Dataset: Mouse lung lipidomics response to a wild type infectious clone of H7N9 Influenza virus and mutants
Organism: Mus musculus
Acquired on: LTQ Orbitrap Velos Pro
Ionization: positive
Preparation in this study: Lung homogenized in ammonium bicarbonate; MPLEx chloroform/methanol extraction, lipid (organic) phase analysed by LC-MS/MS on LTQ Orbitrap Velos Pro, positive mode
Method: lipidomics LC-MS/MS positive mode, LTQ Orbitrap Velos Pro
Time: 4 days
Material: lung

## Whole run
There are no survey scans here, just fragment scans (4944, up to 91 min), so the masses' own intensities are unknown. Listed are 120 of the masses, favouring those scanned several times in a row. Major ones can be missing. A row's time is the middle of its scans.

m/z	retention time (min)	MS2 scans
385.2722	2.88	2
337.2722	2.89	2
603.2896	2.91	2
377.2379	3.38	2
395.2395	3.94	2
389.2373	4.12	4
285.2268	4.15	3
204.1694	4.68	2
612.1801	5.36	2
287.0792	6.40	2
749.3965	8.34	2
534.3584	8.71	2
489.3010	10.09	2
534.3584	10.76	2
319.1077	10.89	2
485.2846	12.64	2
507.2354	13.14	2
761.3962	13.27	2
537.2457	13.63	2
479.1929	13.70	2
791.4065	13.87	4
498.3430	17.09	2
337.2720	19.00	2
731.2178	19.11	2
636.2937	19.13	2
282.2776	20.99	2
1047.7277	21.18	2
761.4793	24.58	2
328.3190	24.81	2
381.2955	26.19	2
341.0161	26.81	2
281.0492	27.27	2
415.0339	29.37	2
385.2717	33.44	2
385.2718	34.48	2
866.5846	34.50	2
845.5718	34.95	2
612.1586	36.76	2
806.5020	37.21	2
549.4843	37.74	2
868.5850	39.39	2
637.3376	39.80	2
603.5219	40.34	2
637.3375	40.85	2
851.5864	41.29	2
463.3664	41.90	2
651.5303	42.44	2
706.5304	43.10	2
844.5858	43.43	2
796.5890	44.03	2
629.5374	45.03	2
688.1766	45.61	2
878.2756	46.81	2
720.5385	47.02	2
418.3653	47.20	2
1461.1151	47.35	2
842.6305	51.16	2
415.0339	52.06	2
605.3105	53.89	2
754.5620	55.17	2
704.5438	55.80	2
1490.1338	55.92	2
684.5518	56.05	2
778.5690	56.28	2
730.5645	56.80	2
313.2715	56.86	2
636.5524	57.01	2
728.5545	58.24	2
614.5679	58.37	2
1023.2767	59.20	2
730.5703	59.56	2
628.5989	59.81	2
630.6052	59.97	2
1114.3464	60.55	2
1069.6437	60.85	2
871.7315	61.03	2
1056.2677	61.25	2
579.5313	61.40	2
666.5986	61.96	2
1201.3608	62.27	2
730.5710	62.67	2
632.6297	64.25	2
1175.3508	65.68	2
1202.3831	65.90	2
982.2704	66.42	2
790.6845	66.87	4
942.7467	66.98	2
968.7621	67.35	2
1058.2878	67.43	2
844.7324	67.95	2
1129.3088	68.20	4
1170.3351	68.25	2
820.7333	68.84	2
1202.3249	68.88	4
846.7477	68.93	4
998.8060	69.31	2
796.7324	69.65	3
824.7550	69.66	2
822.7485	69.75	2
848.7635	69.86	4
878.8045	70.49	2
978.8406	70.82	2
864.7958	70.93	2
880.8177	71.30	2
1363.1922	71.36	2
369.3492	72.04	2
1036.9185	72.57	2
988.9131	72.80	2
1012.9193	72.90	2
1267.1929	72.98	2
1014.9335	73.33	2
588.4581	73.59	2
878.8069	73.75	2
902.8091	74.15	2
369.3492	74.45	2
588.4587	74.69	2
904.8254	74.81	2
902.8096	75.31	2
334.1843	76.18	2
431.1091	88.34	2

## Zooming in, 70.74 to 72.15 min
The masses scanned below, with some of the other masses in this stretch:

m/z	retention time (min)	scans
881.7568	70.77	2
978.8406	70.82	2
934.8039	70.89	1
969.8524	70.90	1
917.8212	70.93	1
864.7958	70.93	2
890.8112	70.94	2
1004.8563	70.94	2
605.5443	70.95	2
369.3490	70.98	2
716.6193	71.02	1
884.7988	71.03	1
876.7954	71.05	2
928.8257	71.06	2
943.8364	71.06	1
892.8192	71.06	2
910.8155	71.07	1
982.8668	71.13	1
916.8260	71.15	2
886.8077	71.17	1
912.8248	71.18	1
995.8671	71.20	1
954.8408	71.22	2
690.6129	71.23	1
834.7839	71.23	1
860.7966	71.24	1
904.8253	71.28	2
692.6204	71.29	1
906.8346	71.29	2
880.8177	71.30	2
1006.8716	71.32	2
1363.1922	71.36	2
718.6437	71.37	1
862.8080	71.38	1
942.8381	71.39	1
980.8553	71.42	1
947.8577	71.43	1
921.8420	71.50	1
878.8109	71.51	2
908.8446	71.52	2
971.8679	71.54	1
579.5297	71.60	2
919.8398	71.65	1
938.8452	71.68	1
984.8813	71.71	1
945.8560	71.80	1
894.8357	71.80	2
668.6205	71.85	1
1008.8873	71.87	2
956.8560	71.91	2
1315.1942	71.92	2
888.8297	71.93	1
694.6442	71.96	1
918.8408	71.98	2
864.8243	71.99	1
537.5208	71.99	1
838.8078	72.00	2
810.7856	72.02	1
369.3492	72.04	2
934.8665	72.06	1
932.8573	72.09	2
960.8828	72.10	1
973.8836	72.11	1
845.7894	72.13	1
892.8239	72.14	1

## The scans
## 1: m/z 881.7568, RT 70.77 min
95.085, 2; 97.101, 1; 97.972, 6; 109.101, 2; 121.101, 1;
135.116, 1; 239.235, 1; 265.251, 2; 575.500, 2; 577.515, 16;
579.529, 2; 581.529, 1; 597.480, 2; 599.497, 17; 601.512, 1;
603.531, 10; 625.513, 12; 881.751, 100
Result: Low-mass fragments fit 121.101 C9H13+, 109.101 C8H13+, 95.085 C7H11+.

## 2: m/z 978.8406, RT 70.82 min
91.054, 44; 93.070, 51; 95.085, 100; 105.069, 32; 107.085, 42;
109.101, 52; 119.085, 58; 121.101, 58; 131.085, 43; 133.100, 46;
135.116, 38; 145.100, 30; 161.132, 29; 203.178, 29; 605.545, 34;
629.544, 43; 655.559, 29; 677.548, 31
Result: Lipid: TG 60:7 (C63H108O6, [M+NH4]+). Only the total of carbons and double bonds is known.
Peak assignments:
  91.054: C7H7+
  93.070: C7H9+
  95.085: C7H11+
  105.069: C8H9+
  107.085: C8H11+
  109.101: C8H13+
  119.085: C9H11+
  121.101: C9H13+
  131.085: C10H11+
  133.100: C10H13+
  135.116: C10H15+
  145.100: C11H13+
  161.132: C12H17+
  203.178: C15H23+
  677.548: C45H73O4+

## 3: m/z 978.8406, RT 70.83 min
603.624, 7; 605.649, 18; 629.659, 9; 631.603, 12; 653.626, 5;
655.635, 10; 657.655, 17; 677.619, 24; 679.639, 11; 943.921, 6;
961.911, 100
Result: Ion formula probably C63H112NO6+. Much of the strong signal is not assigned to this ion.

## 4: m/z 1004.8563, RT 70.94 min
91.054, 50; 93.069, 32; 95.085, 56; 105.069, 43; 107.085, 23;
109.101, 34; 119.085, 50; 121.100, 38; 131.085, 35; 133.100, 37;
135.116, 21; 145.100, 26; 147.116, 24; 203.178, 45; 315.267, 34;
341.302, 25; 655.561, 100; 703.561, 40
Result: triacylglycerol; TG 62:8; C65H110O6; [M+NH4]+.
Peak assignments:
  91.054: C7H7+
  93.069: C7H9+
  95.085: C7H11+
  105.069: C8H9+
  107.085: C8H11+
  109.101: C8H13+
  119.085: C9H11+
  121.100: C9H13+
  131.085: C10H11+
  133.100: C10H13+
  135.116: C10H15+
  145.100: C11H13+
  147.116: C11H15+
  203.178: C15H23+
  315.267: C22H35O+
  341.302: C21H41O3+
  655.561: C43H75O4+
  703.561: C47H75O4+

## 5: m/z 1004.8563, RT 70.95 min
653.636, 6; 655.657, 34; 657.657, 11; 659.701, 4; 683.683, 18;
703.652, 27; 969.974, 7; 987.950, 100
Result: Ion formula probably C65H114NO6+. Much of the strong signal is not assigned to this ion.

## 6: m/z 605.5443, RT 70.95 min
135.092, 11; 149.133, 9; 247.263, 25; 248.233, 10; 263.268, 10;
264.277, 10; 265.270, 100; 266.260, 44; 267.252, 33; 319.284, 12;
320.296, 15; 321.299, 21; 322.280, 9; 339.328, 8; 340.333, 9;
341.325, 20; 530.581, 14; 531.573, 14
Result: Ion formula C39H73O4+; adduct and structure open. This scan alone may not settle the call.

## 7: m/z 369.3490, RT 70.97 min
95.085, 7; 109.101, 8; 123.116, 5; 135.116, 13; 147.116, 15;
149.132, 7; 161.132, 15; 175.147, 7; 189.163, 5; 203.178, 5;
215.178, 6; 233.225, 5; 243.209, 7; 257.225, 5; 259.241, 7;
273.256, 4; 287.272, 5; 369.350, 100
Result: Ion formula C27H45+; adduct and structure open. Estimated probability 1.00. Likely class: Steroids and steroid derivatives.
Peak assignments:
  95.085: C7H11+
  109.101: C8H13+
  123.116: C9H15+
  135.116: C10H15+
  147.116: C11H15+
  149.132: C11H17+
  161.132: C12H17+
  175.147: C13H19+ (C14H26 lost)
  189.163: C14H21+ (C13H24 lost)
  203.178: C15H23+ (C12H22 lost)
  215.178: C16H23+ (C11H22 lost)
  233.225: C17H29+ (C10H16 lost)
  243.209: C18H27+ (C9H18 lost)
  257.225: C19H29+ (C8H16 lost)
  259.241: C19H31+ (C8H14 lost)
  273.256: C20H33+ (C7H12 lost)
  287.272: C21H35+ (C6H10 lost)
  369.350: C27H45+ (precursor)

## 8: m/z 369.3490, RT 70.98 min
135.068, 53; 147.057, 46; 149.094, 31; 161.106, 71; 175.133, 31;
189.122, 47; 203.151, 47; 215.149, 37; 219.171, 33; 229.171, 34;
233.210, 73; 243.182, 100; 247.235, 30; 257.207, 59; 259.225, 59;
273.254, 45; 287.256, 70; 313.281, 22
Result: Ion formula C27H45+; adduct and structure open. This scan alone may not settle the call. Much of the strong signal is not assigned to this ion.

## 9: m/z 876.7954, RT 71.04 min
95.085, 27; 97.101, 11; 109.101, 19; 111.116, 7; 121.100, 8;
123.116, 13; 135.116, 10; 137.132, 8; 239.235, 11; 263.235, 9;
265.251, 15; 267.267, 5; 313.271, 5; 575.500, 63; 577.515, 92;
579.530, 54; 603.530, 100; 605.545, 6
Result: Lipid: TG 52:2 (C55H102O6, [M+NH4]+).
Peak assignments:
  95.085: C7H11+
  97.101: C7H13+
  109.101: C8H13+
  111.116: C8H15+
  121.100: C9H13+
  123.116: C9H15+
  135.116: C10H15+
  137.132: C10H17+
  239.235: C16H31O+
  263.235: C18H31O+
  265.251: C18H33O+
  267.267: C18H35O+
  313.271: C19H37O3+
  575.500: C37H67O4+
  577.515: C37H69O4+
  579.530: C37H71O4+
  603.530: C39H71O4+
  605.545: C39H73O4+

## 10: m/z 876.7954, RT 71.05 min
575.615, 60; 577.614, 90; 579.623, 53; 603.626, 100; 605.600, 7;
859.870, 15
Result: Ion formula probably C55H106NO6+. This scan alone may not settle the call.

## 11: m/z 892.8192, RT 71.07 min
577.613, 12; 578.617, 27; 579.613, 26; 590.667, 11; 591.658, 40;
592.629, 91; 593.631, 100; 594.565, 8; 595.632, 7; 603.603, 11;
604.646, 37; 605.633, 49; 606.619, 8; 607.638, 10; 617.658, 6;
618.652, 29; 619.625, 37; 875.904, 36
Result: Ion formula C56H108NO6+; adduct and structure open. The selected precursor is its M+2 isotope peak.

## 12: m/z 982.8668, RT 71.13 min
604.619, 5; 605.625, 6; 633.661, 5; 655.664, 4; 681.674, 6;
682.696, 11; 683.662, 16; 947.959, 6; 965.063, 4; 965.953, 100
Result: Ion formula probably C63H114NO6+. The selected precursor is its M+2 isotope peak.

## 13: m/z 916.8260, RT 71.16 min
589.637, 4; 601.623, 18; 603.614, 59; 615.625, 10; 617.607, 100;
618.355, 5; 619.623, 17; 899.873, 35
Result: Ion formula C58H110NO6+; adduct and structure open. Estimated probability 0.94. Likely class: Glycerolipids. This scan alone may not settle the call.
Peak assignments:
  601.623: C42H81O+

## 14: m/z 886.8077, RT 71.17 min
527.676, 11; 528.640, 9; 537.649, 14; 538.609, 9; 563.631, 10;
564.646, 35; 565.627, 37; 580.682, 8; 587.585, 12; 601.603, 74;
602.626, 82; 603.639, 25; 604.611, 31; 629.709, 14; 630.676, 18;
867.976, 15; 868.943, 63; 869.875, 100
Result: Ion formula probably C57H106NO5+. The selected precursor is its M+2 isotope peak.

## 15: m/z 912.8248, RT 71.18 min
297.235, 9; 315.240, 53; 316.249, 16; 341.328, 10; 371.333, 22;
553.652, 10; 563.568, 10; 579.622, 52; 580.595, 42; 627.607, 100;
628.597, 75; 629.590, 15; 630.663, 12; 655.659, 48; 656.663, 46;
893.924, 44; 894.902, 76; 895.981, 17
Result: Ion formula probably C59H108NO5+. The selected precursor is its M+2 isotope peak.

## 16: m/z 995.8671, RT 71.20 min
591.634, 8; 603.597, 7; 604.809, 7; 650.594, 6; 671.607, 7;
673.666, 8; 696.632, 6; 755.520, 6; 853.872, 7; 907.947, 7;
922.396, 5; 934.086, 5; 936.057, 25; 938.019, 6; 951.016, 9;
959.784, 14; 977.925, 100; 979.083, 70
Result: Ion formula probably C63H115N2O6+. Another ion of the same compound would help confirm this.

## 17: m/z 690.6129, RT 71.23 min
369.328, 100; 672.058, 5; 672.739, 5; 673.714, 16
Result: Ion formula C47H80NO2+; adduct and structure open. This scan alone may not settle the call. Much of the strong signal is not assigned to this ion.

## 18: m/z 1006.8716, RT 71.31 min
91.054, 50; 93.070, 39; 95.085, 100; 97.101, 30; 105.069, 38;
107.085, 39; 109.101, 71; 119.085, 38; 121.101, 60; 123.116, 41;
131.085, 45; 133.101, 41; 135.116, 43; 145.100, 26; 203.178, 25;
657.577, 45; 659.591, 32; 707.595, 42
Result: Level 3: TG 62:7 | C65H112O6 | [M+NH4]+.
Peak assignments:
  91.054: C7H7+
  93.070: C7H9+
  95.085: C7H11+
  97.101: C7H13+
  105.069: C8H9+
  107.085: C8H11+
  109.101: C8H13+
  119.085: C9H11+
  121.101: C9H13+
  123.116: C9H15+
  131.085: C10H11+
  133.101: C10H13+
  135.116: C10H15+
  145.100: C11H13+
  203.178: C15H23+
  657.577: C43H77O4+
  707.595: C47H79O4+

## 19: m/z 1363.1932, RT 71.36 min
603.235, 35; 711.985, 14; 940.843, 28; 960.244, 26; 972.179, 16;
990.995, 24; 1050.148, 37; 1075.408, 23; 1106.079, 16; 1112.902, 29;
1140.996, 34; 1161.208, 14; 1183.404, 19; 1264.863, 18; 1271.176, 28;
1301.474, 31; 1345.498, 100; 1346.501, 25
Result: Ion formula probably C94H156NO4+. Another ion of the same compound would help confirm this.

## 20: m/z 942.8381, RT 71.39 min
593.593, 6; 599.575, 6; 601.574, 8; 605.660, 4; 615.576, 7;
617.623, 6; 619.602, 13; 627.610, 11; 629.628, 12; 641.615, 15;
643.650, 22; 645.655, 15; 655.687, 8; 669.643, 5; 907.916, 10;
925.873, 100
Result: Ion formula probably C60H112NO6+. This scan alone may not settle the call. Much of the strong signal is not assigned to this ion.

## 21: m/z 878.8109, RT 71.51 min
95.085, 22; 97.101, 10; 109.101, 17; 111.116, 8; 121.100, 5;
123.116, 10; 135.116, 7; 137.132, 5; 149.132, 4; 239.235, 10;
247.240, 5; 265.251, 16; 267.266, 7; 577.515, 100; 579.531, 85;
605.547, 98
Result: [M+NH4]+ of TG 52:1, C55H104O6 (rule-based lipid annotation).
Peak assignments:
  95.085: C7H11+
  97.101: C7H13+
  109.101: C8H13+
  111.116: C8H15+
  121.100: C9H13+
  123.116: C9H15+
  135.116: C10H15+
  137.132: C10H17+
  149.132: C11H17+
  239.235: C16H31O+
  247.240: C18H31+
  265.251: C18H33O+
  267.266: C18H35O+
  577.515: C37H69O4+
  579.531: C37H71O4+
  605.547: C39H73O4+

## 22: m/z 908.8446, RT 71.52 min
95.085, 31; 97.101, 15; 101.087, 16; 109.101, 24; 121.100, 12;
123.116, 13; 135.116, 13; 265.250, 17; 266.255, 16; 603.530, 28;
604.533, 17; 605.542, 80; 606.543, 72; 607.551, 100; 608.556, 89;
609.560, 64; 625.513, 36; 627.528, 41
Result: Low-mass fragments fit 135.116 C10H15+, 123.116 C9H15+, 121.100 C9H13+, 109.101 C8H13+, 97.101 C7H13+, 95.085 C7H11+.

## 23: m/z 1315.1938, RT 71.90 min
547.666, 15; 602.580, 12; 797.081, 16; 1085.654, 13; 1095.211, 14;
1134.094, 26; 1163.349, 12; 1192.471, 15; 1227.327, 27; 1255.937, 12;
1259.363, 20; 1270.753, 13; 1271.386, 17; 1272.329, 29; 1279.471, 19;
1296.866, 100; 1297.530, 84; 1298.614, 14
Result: Ion formula probably C90H156NO4+. Another ion of the same compound would help confirm this.

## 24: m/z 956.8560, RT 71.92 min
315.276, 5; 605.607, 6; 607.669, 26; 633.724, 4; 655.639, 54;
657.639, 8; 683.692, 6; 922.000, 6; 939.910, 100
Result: Ion formula probably C61H114NO6+. Much of the strong signal is not assigned to this ion.

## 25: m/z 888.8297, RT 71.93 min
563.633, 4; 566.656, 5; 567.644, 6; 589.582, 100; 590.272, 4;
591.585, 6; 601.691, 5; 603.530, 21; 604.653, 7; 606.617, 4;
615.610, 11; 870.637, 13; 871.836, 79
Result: Ion formula probably C57H110NO5+. This scan alone may not settle the call.

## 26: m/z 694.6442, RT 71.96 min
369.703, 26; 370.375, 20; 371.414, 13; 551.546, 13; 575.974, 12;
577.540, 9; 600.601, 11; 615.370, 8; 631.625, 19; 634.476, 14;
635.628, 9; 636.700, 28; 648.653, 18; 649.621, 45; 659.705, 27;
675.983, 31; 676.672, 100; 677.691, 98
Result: Reads as inorganic or metal-containing ion. Estimated probability 0.65.

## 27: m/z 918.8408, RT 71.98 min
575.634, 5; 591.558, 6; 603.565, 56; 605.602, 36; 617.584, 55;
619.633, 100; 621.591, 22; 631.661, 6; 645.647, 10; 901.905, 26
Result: Ion formula probably C58H112NO6+.

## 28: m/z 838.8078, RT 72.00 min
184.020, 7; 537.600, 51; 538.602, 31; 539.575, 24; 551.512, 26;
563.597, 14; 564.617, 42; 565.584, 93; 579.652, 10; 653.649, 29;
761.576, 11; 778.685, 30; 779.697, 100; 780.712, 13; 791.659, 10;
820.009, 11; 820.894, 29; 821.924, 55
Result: Ion formula probably C53H106NO5+. The selected precursor is its M+2 isotope peak.

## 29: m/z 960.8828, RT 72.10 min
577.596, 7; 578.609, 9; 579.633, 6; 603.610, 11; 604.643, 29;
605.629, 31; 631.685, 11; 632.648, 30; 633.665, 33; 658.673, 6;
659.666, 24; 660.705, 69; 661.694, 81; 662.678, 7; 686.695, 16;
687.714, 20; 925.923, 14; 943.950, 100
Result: Ion formula probably C61H116NO6+. The selected precursor is its M+2 isotope peak.

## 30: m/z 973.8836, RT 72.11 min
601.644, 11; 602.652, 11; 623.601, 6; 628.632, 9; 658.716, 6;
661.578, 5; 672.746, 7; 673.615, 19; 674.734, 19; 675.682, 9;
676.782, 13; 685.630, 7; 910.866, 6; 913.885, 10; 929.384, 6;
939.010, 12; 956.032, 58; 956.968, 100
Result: Ion formula probably C61H117N2O6+. Another ion of the same compound would help confirm this.

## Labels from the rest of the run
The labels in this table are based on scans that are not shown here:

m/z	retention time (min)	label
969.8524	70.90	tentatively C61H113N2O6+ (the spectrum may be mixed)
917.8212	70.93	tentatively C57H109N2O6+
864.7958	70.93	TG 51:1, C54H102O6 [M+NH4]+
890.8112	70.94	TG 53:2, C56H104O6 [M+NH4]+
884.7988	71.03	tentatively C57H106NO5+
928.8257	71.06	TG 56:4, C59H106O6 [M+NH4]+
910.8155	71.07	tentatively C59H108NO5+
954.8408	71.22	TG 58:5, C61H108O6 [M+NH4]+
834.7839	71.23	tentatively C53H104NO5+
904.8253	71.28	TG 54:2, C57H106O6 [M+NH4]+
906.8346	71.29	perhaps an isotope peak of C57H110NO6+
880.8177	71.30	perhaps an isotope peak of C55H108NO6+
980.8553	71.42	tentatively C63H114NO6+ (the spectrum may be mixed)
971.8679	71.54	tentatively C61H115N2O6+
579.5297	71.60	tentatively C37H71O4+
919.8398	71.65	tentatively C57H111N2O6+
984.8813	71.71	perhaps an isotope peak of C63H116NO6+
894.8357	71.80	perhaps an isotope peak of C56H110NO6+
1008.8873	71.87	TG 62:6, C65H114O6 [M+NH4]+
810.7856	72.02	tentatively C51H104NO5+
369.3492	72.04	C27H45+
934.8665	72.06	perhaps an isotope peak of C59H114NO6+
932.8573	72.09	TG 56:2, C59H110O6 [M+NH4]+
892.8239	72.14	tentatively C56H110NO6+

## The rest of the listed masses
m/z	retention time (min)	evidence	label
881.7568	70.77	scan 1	unknown
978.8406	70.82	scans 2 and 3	TG 60:7, C63H108O6 [M+NH4]+
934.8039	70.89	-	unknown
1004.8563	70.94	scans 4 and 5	TG 62:8, C65H110O6 [M+NH4]+
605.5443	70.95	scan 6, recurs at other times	probably C39H73O4+ (perhaps background, or a peak's tail)
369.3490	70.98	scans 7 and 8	C27H45+
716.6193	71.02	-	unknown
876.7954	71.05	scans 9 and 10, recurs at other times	TG 52:2, C55H102O6 [M+NH4]+ (perhaps background, or a peak's tail)
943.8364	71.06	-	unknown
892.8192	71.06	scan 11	perhaps an isotope peak of C56H108NO6+
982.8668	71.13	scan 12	perhaps an isotope peak of C63H114NO6+
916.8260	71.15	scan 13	probably C58H110NO6+
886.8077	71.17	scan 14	perhaps an isotope peak of C57H106NO5+
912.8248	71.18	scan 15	perhaps an isotope peak of C59H108NO5+
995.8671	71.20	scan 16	tentatively C63H115N2O6+
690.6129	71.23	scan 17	probably C47H80NO2+ (the spectrum may be mixed)
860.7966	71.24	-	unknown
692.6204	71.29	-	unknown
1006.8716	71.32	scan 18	TG 62:7, C65H112O6 [M+NH4]+
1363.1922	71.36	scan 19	tentatively C94H156NO4+
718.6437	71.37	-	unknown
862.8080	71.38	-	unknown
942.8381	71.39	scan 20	tentatively C60H112NO6+ (the spectrum may be mixed)
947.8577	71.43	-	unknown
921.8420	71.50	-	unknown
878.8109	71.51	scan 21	TG 52:1, C55H104O6 [M+NH4]+
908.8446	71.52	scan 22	unknown
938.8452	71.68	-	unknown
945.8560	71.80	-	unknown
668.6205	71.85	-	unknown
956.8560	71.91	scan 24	tentatively C61H114NO6+ (the spectrum may be mixed)
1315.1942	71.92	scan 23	tentatively C90H156NO4+
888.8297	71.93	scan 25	tentatively C57H110NO5+
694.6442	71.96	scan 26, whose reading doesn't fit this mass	unknown
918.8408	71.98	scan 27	tentatively C58H112NO6+
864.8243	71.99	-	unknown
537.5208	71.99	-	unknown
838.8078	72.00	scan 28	perhaps an isotope peak of C53H106NO5+
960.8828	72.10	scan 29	perhaps an isotope peak of C61H116NO6+
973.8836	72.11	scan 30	tentatively C61H117N2O6+
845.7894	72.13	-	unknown